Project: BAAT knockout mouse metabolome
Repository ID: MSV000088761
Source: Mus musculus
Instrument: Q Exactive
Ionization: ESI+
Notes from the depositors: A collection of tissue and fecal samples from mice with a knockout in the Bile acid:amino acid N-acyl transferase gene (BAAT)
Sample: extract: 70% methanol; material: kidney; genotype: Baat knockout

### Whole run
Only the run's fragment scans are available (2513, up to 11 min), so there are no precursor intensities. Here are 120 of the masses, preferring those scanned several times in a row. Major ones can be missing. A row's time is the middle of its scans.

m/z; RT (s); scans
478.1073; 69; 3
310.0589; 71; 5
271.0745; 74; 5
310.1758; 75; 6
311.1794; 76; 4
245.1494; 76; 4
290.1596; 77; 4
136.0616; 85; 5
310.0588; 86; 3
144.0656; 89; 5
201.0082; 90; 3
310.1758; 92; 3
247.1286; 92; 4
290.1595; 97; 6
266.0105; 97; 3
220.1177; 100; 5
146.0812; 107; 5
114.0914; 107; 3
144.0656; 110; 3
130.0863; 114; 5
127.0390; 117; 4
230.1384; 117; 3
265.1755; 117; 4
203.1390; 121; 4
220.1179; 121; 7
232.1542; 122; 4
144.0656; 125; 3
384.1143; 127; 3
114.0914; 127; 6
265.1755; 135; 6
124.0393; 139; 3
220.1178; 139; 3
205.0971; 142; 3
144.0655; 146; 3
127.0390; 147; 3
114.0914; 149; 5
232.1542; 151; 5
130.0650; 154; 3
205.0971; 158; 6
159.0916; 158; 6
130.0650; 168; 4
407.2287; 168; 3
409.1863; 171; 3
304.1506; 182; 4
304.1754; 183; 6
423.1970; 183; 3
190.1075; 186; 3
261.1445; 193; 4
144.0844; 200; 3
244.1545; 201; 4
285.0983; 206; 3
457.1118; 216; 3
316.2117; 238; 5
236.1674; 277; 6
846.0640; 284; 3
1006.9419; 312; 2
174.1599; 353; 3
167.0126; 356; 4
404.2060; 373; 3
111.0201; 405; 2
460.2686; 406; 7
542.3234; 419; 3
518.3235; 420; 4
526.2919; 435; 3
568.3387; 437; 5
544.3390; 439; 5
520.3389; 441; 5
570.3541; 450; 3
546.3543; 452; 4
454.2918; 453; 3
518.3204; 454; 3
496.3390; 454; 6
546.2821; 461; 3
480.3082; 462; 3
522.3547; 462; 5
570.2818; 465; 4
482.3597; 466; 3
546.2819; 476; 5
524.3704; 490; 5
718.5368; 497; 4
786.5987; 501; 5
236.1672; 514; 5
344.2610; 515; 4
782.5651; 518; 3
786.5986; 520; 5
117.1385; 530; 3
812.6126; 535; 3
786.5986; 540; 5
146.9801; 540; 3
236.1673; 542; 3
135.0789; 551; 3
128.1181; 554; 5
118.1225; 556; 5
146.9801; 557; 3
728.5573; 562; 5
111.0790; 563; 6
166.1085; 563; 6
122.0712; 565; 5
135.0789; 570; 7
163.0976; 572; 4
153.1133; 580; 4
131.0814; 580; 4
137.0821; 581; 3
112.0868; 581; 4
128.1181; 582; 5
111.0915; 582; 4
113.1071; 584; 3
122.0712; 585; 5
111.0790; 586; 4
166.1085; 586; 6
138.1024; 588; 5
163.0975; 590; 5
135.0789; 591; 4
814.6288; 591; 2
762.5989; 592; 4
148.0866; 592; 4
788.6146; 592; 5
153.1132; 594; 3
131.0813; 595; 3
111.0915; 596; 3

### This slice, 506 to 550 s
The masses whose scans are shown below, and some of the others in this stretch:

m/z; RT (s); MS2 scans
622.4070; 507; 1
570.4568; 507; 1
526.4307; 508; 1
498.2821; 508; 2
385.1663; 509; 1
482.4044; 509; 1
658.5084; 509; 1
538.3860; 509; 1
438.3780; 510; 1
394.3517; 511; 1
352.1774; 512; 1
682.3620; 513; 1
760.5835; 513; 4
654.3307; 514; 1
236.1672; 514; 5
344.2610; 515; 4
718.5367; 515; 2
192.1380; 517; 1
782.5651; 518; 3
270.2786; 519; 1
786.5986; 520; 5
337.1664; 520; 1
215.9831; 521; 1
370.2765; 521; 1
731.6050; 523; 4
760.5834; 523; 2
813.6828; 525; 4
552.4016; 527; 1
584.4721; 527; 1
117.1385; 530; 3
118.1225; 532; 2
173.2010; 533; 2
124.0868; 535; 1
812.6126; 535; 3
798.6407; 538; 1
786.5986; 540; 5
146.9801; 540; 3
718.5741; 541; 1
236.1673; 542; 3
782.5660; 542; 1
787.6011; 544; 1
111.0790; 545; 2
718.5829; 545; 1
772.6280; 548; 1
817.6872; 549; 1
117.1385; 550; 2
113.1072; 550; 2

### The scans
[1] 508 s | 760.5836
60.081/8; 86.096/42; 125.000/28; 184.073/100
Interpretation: PC 34:1, C42H82NO8P, [M+H]+; phosphatidylcholine by its class-specific fragments.
Assigned peaks: 184.073 = C5H15NO4P+; 125.000 = C2H6O4P+; 86.096 = C5H12N+; 60.081 = C3H10N+

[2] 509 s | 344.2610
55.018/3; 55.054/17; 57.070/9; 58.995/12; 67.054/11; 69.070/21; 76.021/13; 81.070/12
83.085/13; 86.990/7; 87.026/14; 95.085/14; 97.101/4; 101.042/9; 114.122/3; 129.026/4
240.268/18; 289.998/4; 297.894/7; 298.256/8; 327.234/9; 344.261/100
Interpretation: Ion C19H38NO2S+, likely [M+H]+ of C19H37NO2S; structure open. Likely class: Carboxylic acids and derivatives.
Assigned peaks: 344.261 = precursor; 327.234 = C19H35O2S+ (NH3 lost); 298.256 = C18H36NS+ (CH2O2 lost); 240.268 = C16H34N+ (C3H4O2S lost); 101.042 = C5H9S+; 97.101 = C7H13+; 95.085 = C7H11+; 87.026 = C4H7S+; 86.990 = C3H3OS+; 83.085 = C6H11+; 81.070 = C6H9+; 76.021 = C2H6NS+; 69.070 = C5H9+; 67.054 = C5H7+; 58.995 = C2H3S+; 57.070 = C4H9+; 55.054 = C4H7+; 55.018 = C3H3O+
Ranked candidates for C19H37NO2S [M+H]+: 21% CCCCCCCCCCCCCCCC1NC(C(=O)O)CS1 (in silico); 79% something else

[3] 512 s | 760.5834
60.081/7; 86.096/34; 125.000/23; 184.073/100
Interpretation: PC 34:1, C42H82NO8P, [M+H]+; phosphatidylcholine by its class-specific fragments. Only the total of carbons and double bonds is known.
Assigned peaks: 184.073 = C5H15NO4P+; 125.000 = C2H6O4P+; 86.096 = C5H12N+; 60.081 = C3H10N+

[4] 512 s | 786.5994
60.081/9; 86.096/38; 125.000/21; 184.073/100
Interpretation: [M+H]+ of PC 36:2, C44H84NO8P (rule-based lipid annotation).
Assigned peaks: 184.073 = C5H15NO4P+; 125.000 = C2H6O4P+; 86.096 = C5H12N+; 60.081 = C3H10N+

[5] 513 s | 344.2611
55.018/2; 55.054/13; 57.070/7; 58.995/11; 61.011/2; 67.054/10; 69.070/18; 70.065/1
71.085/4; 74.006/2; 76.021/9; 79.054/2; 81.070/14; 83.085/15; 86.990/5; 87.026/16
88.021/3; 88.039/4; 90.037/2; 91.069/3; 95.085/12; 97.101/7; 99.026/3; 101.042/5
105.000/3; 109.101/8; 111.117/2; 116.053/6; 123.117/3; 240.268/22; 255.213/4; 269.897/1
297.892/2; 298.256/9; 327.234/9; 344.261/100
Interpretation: Ion C19H38NO2S+, likely [M+H]+ of C19H37NO2S; structure open. Likely class: Carboxylic acids and derivatives.
Assigned peaks: 344.261 = precursor; 327.234 = C19H35O2S+ (NH3 lost); 298.256 = C18H36NS+ (CH2O2 lost); 255.213 = C16H31S+ (C3H7NO2 lost); 240.268 = C16H34N+ (C3H4O2S lost); 123.117 = C9H15+; 116.053 = C5H10NS+; 111.117 = C8H15+; 109.101 = C8H13+; 105.000 = C3H5O2S+; 101.042 = C5H9S+; 99.026 = C5H7S+; 97.101 = C7H13+; 95.085 = C7H11+; 90.037 = C3H8NS+; 88.039 = C3H6NO2+; 88.021 = C3H6NS+; 87.026 = C4H7S+; 86.990 = C3H3OS+; 83.085 = C6H11+; 81.070 = C6H9+; 79.054 = C6H7+; 76.021 = C2H6NS+; 74.006 = C2H4NS+; 71.085 = C5H11+; 70.065 = C4H8N+; 69.070 = C5H9+; 67.054 = C5H7+; 61.011 = C2H5S+; 58.995 = C2H3S+; 57.070 = C4H9+; 55.054 = C4H7+; 55.018 = C3H3O+
Ranked candidates for C19H37NO2S [M+H]+: 21% CCCCCCCCCCCCCCCC1NC(C(=O)O)CS1 (in silico); 79% something else

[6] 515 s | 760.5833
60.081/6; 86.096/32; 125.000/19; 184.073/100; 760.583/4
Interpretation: phosphatidylcholine; PC 34:1; C42H82NO8P; [M+H]+.
Assigned peaks: 760.583 = precursor; 184.073 = C5H15NO4P+; 125.000 = C2H6O4P+; 86.096 = C5H12N+; 60.081 = C3H10N+

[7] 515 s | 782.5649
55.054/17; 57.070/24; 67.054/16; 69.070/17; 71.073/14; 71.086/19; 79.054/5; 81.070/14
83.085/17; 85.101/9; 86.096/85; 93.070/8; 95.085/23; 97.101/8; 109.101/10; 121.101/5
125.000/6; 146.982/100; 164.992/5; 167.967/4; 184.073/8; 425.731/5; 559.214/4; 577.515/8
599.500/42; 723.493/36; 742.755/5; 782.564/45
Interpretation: Ion formula probably C42H82NNaO8P+.
Assigned peaks: 782.564 = precursor; 723.493 = C39H73NaO8P+ (C3H9N lost); 599.500 = C37H68NaO4+ (C5H14NO4P lost); 577.515 = C35H70NaO4+; 164.992 = C2H7NaO5P+; 146.982 = C2H5NaO4P+; 121.101 = C9H13+; 109.101 = C8H13+; 97.101 = C7H13+; 95.085 = C7H11+; 93.070 = C7H9+; 86.096 = C5H12N+; 85.101 = C6H13+; 83.085 = C6H11+; 81.070 = C6H9+; 79.054 = C6H7+; 71.086 = C5H11+; 69.070 = C5H9+; 67.054 = C5H7+; 57.070 = C4H9+; 55.054 = C4H7+

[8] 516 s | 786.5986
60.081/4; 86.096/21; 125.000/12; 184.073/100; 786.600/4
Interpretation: [M+H]+ of PC 36:2, C44H84NO8P (rule-based lipid annotation). Sum composition; the individual chains are not resolved.
Assigned peaks: 786.600 = precursor; 184.073 = C5H15NO4P+; 125.000 = C2H6O4P+; 86.096 = C5H12N+; 60.081 = C3H10N+

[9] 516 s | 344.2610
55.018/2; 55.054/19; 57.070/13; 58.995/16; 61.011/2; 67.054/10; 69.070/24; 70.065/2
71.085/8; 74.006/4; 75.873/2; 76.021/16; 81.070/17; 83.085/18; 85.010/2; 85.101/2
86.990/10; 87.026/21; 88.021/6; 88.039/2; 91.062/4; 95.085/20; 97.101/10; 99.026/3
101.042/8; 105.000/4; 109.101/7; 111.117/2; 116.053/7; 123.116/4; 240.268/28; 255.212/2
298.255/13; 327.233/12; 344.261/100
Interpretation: Ion C19H38NO2S+, likely [M+H]+ of C19H37NO2S; structure open. Likely class: Carboxylic acids and derivatives.
Assigned peaks: 344.261 = precursor; 298.255 = C18H36NS+ (CH2O2 lost); 240.268 = C16H34N+ (C3H4O2S lost); 123.116 = C9H15+; 116.053 = C5H10NS+; 111.117 = C8H15+; 109.101 = C8H13+; 105.000 = C3H5O2S+; 101.042 = C5H9S+; 99.026 = C5H7S+; 97.101 = C7H13+; 95.085 = C7H11+; 88.039 = C3H6NO2+; 88.021 = C3H6NS+; 87.026 = C4H7S+; 86.990 = C3H3OS+; 85.101 = C6H13+; 85.010 = C4H5S+; 83.085 = C6H11+; 81.070 = C6H9+; 76.021 = C2H6NS+; 74.006 = C2H4NS+; 71.085 = C5H11+; 70.065 = C4H8N+; 69.070 = C5H9+; 67.054 = C5H7+; 61.011 = C2H5S+; 58.995 = C2H3S+; 57.070 = C4H9+; 55.054 = C4H7+; 55.018 = C3H3O+
Ranked candidates for C19H37NO2S [M+H]+: 21% CCCCCCCCCCCCCCCC1NC(C(=O)O)CS1 (in silico); 79% something else

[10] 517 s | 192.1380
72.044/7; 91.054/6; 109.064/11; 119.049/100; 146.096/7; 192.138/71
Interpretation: [M+H]+, C12H17NO, CCN(CC)C(=O)c1cccc(C)c1, DEET [level 2]. (Benzenoids / Benzene and substituted derivatives).
Assigned peaks: 192.138 = precursor; 119.049 = C8H7O+ (piece *C(=O)c1cccc(C)c1); 109.064 = C7H9O+ (C5H9N lost); 91.054 = C7H7+ (piece *c1cccc(C)c1); 72.044 = C3H6NO+ (C9H12 lost)

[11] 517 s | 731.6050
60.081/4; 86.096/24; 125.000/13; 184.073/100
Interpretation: [M+H]+ of SM 36:1;O2, C41H83N2O6P (rule-based lipid annotation).
Assigned peaks: 184.073 = C5H15NO4P+; 125.000 = C2H6O4P+; 86.096 = C5H12N+; 60.081 = C3H10N+

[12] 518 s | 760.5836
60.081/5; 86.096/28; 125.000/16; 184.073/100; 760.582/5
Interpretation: PC 34:1, C42H82NO8P, [M+H]+; phosphatidylcholine by its class-specific fragments. Sum composition; the individual chains are not resolved.
Assigned peaks: 760.582 = precursor; 184.073 = C5H15NO4P+; 125.000 = C2H6O4P+; 86.096 = C5H12N+; 60.081 = C3H10N+

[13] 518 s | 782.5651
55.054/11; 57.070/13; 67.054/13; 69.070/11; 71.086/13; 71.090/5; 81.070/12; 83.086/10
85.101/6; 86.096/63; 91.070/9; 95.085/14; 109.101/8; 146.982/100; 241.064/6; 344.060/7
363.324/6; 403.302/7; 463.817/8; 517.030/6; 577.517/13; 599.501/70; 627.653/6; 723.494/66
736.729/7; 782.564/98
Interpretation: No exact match. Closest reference: PC 36:2 ([M+Na]+ 808.5827), shifted by -26.0157 (-C2H2). Likely C42H82NO8P, observed as [M+Na]+. The formula is firmer than the structure.
Assigned peaks: 782.564 = precursor; 146.982 = C2H5NaO4P+; 109.101 = C8H13+; 95.085 = C7H11+; 86.096 = C5H12N+; 83.086 = C6H11+; 81.070 = C6H9+; 71.086 = C5H11+; 69.070 = C5H9+; 67.054 = C5H7+; 57.070 = C4H9+; 55.054 = C4H7+

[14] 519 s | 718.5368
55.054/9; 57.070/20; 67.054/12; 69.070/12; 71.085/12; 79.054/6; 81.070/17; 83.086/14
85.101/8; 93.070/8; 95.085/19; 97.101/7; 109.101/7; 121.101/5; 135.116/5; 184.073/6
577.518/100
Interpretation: The ion is C39H77NO8P+. Likely class: Glycerophospholipids.
Assigned peaks: 577.518 = C37H69O4+ (C2H8NO4P lost); 184.073 = C5H15NO4P+; 135.116 = C10H15+; 121.101 = C9H13+; 109.101 = C8H13+; 97.101 = C7H13+; 95.085 = C7H11+; 93.070 = C7H9+; 85.101 = C6H13+; 83.086 = C6H11+; 81.070 = C6H9+; 79.054 = C6H7+; 71.085 = C5H11+; 69.070 = C5H9+; 67.054 = C5H7+; 57.070 = C4H9+; 55.054 = C4H7+

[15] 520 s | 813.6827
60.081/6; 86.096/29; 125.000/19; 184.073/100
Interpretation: Lipid: SM 42:2;O2 (C47H93N2O6P, [M+H]+). Sum composition; the individual chains are not resolved.
Assigned peaks: 184.073 = C5H15NO4P+; 125.000 = C2H6O4P+; 86.096 = C5H12N+; 60.081 = C3H10N+

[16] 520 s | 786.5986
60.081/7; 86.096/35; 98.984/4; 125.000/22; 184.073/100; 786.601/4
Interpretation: Lipid: PC 36:2 (C44H84NO8P, [M+H]+). Only the total of carbons and double bonds is known.
Assigned peaks: 786.601 = precursor; 184.073 = C5H15NO4P+; 125.000 = C2H6O4P+; 98.984 = H4O4P+; 86.096 = C5H12N+; 60.081 = C3H10N+

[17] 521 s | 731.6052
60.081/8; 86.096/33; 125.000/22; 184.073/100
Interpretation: Fragments are those of a sphingomyelin. Mass fits SM 36:1;O2, C41H83N2O6P, as [M+H]+. Sum composition; the individual chains are not resolved.
Assigned peaks: 184.073 = C5H15NO4P+; 125.000 = C2H6O4P+; 86.096 = C5H12N+; 60.081 = C3H10N+

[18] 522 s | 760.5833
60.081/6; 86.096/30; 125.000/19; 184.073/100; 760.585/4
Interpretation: phosphatidylcholine; PC 34:1; C42H82NO8P; [M+H]+.
Assigned peaks: 760.585 = precursor; 184.073 = C5H15NO4P+; 125.000 = C2H6O4P+; 86.096 = C5H12N+; 60.081 = C3H10N+

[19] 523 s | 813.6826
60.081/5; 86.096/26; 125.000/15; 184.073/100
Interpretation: Level 3: SM 42:2;O2 | C47H93N2O6P | [M+H]+. Sum composition; the individual chains are not resolved.
Assigned peaks: 184.073 = C5H15NO4P+; 125.000 = C2H6O4P+; 86.096 = C5H12N+; 60.081 = C3H10N+

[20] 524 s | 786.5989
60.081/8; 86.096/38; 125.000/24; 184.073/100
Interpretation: phosphatidylcholine; PC 36:2; C44H84NO8P; [M+H]+.
Assigned peaks: 184.073 = C5H15NO4P+; 125.000 = C2H6O4P+; 86.096 = C5H12N+; 60.081 = C3H10N+

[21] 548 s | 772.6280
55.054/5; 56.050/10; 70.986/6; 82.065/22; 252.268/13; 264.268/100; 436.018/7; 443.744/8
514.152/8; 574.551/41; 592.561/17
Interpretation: Probably HexCer 38:1;O3, C44H85NO9, as [M+H]+.
Assigned peaks: 264.268 = C18H34N+; 252.268 = C17H34N+; 82.065 = C5H8N+; 56.050 = C3H6N+; 55.054 = C4H7+

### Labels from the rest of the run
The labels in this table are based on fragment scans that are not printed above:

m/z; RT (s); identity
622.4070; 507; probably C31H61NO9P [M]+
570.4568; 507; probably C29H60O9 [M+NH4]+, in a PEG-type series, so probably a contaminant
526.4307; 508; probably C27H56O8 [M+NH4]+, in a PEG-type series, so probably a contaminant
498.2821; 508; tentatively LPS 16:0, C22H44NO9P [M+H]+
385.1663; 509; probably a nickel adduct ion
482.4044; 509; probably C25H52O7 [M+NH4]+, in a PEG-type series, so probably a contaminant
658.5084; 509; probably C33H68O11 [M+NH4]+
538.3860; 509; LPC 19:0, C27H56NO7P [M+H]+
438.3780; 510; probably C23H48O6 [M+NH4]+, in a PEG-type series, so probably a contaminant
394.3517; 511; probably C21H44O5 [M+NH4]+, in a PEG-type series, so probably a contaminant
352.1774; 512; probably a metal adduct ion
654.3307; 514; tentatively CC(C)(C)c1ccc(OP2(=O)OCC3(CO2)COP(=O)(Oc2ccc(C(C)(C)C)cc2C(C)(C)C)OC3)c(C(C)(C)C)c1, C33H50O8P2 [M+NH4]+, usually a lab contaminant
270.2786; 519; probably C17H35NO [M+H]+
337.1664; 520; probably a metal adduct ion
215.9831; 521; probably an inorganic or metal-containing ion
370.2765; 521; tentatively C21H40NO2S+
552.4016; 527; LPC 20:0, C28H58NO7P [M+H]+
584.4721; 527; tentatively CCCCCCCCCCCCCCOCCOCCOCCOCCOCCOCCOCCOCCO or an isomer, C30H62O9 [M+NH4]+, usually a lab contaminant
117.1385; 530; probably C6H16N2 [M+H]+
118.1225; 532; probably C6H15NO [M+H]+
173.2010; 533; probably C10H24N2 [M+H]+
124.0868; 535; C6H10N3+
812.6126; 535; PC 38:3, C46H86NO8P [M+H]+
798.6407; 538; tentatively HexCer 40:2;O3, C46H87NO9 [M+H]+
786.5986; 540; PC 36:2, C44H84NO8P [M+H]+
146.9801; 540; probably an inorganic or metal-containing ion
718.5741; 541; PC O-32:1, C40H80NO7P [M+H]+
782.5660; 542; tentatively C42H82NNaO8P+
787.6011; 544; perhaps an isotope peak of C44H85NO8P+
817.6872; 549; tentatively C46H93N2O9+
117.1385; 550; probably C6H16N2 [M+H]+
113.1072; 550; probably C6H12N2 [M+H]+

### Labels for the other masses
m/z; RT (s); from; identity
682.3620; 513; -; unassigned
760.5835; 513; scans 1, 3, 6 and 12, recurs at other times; PC 34:1, C42H82NO8P [M+H]+ (perhaps background, or a peak's tail)
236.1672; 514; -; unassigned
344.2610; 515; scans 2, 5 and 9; probably C19H37NO2S [M+H]+
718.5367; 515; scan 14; C39H77NO8P+
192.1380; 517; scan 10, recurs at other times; putatively DEET, C12H17NO [M+H]+ (perhaps background, or a peak's tail)
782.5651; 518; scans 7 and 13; probably C42H82NO8P [M+Na]+
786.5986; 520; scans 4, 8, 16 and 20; PC 36:2, C44H84NO8P [M+H]+
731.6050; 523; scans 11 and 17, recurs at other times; SM 36:1;O2, C41H83N2O6P [M+H]+ (perhaps background, or a peak's tail)
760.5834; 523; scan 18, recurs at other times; PC 34:1, C42H82NO8P [M+H]+ (perhaps background, or a peak's tail)
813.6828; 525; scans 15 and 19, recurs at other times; SM 42:2;O2, C47H93N2O6P [M+H]+ (perhaps background, or a peak's tail)
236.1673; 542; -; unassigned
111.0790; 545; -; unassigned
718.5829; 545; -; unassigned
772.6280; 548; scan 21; likely HexCer 38:1;O3, C44H85NO9 [M+H]+